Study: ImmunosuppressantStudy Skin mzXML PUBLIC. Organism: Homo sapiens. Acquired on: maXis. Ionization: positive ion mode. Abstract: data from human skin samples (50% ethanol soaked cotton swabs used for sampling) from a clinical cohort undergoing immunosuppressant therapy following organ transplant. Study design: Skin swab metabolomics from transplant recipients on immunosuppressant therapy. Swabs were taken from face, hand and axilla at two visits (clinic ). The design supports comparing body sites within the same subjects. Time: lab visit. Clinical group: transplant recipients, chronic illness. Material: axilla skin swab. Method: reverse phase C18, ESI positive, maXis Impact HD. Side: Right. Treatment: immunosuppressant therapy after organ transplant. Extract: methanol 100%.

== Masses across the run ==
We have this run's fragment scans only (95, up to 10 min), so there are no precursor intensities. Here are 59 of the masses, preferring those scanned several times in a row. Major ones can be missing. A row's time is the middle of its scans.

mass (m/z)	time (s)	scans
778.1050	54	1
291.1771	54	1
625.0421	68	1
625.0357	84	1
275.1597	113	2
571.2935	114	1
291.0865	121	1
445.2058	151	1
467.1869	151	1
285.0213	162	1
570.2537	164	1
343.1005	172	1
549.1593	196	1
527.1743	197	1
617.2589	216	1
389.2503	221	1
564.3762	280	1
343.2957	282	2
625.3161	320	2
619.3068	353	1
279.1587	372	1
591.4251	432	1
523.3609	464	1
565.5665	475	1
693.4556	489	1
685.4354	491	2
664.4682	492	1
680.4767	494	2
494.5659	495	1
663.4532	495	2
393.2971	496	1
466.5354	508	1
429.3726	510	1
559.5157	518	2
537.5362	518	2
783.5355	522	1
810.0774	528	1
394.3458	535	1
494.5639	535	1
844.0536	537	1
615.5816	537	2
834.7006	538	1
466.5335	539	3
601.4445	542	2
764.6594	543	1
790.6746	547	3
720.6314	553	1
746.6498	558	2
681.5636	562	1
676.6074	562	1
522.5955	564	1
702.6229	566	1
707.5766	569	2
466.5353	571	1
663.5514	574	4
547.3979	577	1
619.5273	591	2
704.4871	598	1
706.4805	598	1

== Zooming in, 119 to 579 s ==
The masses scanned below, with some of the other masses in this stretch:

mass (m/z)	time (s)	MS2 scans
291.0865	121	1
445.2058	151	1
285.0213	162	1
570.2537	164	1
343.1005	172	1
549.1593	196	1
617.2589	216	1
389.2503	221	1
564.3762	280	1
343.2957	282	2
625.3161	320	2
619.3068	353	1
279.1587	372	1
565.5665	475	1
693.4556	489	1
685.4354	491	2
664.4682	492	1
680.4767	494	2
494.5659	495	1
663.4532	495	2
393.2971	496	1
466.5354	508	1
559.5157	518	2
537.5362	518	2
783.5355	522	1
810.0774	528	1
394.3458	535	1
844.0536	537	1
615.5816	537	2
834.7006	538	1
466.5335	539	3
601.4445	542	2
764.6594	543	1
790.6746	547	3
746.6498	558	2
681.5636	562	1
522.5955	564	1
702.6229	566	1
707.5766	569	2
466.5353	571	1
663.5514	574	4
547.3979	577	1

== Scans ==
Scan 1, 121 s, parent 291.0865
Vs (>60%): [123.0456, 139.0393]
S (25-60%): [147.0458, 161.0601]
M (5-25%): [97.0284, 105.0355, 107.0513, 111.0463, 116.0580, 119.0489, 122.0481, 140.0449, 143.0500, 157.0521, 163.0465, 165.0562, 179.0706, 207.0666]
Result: Tentatively epicatechin, Oc1cc(O)c2c(c1)OC(c1ccc(O)c(O)c1)C(O)C2 or a related isomer (C15H14O6, [M+H]+). This scan alone may not settle the call. (p = 0.64).
Peaks:
97.0284: C5H5O2+
119.0489: C8H7O+
139.0393: C7H7O3+
143.0500: C10H7O+
161.0601: C10H9O2+
179.0706: C10H11O3+
207.0666: C11H11O4+ (loss of C4H4O2)
Candidates for C15H14O6 [M+H]+, with the chance of each:
epicatechin, Oc1cc(O)c2c(c1)OC(c1ccc(O)c(O)c1)C(O)C2 32%
3`,4,4`,5,7-Pentahydroxyflavan, Oc1cc(O)c2c(c1)OC(c1ccc(O)c(O)c1)CC2O 14%
something else 54%

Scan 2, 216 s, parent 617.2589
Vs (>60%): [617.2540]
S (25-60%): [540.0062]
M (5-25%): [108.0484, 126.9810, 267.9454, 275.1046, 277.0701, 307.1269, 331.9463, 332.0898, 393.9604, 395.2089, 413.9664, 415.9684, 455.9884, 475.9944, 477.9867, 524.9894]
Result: Best ion formula, uncertain: C30H42NaO12+. This scan alone may not settle the call.

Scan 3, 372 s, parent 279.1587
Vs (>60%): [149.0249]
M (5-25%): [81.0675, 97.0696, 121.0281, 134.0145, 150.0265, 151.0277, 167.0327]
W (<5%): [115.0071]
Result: The ion is C16H23O4+. This scan alone may not settle the call. Some main peaks are unassigned, so the spectrum may be mixed.

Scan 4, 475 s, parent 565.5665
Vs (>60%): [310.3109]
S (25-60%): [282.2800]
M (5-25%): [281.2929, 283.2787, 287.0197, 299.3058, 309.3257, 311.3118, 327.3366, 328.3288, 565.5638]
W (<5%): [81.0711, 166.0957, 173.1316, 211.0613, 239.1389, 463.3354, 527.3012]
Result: [M+H]+ of C36H72N2O2; probably N-[2-(hexadecanoylamino)ethyl]octadecanamide, CCCCCCCCCCCCCCCCCC(=O)NCCNC(=O)CCCCCCCCCCCCCCC or a near isomer. This scan alone may not settle the call. (p = 0.73).
Peaks:
173.1316: C13H17+
282.2800: C18H36NO+
299.3058: C18H39N2O+
309.3257: C20H41N2+
310.3109: C20H40NO+
327.3366: C20H43N2O+
565.5638: C36H73N2O2+ (precursor)

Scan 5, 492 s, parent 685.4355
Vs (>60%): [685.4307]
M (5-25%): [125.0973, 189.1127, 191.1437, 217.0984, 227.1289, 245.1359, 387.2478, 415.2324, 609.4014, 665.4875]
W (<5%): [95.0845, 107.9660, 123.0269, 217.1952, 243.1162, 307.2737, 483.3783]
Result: Formula: undetermined. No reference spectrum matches.

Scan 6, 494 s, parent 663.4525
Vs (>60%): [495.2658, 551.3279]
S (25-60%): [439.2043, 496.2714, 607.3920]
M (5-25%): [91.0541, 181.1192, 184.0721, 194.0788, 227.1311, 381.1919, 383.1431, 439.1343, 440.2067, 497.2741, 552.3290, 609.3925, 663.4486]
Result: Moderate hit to Tris(2,4-di-tert-butylphenyl)phosphate, CC(C)(C)c1ccc(OP(=O)(Oc2ccc(C(C)(C)C)cc2C(C)(C)C)Oc2ccc(C(C)(C)C)cc2C(C)(C)C)c(C(C)(C)C)c1; C42H63O4P as [M+H]+. The formula is firmer than the structure.
Peaks:
383.1431: C22H24O4P+
439.2043: C26H32O4P+
495.2658: C30H40O4P+
551.3279: C34H48O4P+
607.3920: C38H56O4P+ (loss of C4H8)
663.4486: C42H64O4P+ (precursor)

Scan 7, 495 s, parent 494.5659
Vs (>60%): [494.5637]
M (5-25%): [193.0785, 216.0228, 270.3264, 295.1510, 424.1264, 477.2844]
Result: Best ion formula, uncertain: C34H72N+.

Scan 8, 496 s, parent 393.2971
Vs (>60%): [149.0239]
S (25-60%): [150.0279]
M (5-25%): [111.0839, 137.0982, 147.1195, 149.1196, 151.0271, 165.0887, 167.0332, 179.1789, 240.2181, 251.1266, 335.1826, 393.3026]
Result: Ion C22H42NaO4+, likely [M+Na]+ of C22H42O4; structure open.

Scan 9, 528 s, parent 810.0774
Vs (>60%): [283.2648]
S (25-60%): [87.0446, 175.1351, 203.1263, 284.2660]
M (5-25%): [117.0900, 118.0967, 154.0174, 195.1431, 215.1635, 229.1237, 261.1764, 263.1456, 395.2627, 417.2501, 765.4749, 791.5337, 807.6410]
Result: Fragments with one fitting formula: 118.0967 C4H12N3O+, 87.0446 C4H7O2+. Formula: undetermined. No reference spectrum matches.

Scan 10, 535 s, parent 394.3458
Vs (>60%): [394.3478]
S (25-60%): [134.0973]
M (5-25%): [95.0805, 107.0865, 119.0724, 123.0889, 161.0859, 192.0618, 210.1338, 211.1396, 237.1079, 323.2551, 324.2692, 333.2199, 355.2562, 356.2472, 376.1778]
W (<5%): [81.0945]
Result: [M+H]+ of C28H43N; best candidate, uncertain: DODPA, CC(C)(C)CC(C)(C)c1ccc(Nc2ccc(C(C)(C)CC(C)(C)C)cc2)cc1.

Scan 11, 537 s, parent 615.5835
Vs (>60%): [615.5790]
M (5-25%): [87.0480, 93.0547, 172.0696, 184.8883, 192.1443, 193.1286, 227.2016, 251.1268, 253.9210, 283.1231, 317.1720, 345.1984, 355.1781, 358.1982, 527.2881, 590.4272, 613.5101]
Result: Best ion formula, uncertain: C38H76N2NaO2+. Another ion of the same compound would help confirm this.

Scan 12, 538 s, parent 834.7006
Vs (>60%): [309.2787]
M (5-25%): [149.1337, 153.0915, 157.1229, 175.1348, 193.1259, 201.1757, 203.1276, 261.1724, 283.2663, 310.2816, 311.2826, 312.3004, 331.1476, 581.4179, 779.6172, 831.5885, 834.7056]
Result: Fragments with one fitting formula: 157.1229 C9H17O2+. Formula: undetermined. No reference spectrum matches.

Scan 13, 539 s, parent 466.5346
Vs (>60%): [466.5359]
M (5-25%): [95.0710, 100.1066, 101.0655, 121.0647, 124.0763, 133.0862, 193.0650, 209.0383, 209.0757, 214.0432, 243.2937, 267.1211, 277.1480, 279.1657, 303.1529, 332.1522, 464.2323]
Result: Best ion formula, uncertain: C32H68N+. This scan alone may not settle the call.

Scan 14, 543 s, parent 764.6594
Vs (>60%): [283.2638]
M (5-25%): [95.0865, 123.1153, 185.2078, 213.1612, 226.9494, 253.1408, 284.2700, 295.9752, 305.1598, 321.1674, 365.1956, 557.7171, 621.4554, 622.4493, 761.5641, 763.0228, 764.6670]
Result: Fragments with one fitting formula: 95.0865 C7H11+. Formula: undetermined. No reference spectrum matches.

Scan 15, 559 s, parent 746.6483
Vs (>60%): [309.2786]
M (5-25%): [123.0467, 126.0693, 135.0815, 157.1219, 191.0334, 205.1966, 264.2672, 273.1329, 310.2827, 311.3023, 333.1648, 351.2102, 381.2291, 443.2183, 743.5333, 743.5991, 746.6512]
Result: Fragments with one fitting formula: 135.0815 C9H11O+. Formula: undetermined. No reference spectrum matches.

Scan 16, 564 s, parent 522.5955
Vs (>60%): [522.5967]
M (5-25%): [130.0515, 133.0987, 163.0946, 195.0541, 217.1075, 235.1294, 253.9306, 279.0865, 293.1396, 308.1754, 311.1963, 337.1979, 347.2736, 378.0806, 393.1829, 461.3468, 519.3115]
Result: Best ion formula, uncertain: C36H76N+. This scan alone may not settle the call.

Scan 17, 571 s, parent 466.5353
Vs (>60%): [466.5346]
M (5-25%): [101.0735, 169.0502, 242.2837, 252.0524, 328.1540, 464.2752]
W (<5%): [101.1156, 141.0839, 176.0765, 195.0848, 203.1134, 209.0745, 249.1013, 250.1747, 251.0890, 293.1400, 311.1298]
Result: Best ion formula, uncertain: C32H68N+.

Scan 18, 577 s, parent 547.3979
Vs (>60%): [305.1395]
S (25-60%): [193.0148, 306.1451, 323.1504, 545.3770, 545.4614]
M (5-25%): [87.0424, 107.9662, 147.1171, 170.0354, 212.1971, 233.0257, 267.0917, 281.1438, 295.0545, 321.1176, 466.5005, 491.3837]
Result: Ion C33H55O6+, likely [M+H]+ of C33H54O6; structure open. Some main peaks are unassigned, so the spectrum may be mixed.

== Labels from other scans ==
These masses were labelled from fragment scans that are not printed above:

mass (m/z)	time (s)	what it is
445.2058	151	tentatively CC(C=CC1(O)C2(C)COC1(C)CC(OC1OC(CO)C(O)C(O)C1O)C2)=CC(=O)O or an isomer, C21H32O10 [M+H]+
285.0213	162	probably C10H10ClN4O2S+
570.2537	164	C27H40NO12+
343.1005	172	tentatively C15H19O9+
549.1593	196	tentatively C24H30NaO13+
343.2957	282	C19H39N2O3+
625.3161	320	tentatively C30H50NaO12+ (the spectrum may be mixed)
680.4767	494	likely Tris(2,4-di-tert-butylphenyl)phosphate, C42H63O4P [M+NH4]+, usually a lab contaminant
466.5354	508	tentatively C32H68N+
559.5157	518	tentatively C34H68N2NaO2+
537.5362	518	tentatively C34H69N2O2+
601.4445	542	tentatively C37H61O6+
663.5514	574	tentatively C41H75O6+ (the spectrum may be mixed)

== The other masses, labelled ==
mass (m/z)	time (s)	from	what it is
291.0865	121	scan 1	tentatively epicatechin or an isomer, C15H14O6 [M+H]+
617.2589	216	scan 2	tentatively C30H42NaO12+
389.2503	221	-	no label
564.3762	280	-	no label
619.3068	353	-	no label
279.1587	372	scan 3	probably C16H23O4+ (the spectrum may be mixed)
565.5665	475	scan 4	likely N-[2-(hexadecanoylamino)ethyl]octadecanamide or an isomer, C36H72N2O2 [M+H]+, usually a lab contaminant
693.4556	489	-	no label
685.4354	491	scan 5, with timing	probably [M+Na]+ of the molecule that gives 680.4767 (likely Tris(2,4-di-tert-butylphenyl)phosphate), usually a lab contaminant
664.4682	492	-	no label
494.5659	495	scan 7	tentatively C34H72N+
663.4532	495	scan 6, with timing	probably [M+H]+ of the molecule that gives 680.4767 (likely Tris(2,4-di-tert-butylphenyl)phosphate), usually a lab contaminant
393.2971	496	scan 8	probably C22H42O4 [M+Na]+
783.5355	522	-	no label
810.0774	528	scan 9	no label
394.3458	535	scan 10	tentatively DODPA, C28H43N [M+H]+, usually a lab contaminant
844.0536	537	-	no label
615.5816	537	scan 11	tentatively C38H76N2NaO2+
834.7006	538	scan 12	no label
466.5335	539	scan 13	tentatively C32H68N+
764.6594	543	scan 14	no label
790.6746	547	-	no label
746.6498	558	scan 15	no label
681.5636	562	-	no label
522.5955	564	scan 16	tentatively C36H76N+
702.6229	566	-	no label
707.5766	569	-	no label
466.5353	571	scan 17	tentatively C32H68N+
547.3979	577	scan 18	probably C33H54O6 [M+H]+ (the spectrum may be mixed)

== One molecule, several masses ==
- At 494 s, 3 masses probably come from one molecule, likely Tris(2,4-di-tert-butylphenyl)phosphate (C42H63O4P), usually a lab contaminant: 680.4767 [M+NH4]+, 663.4532 [M+H]+ and 685.4354 [M+Na]+.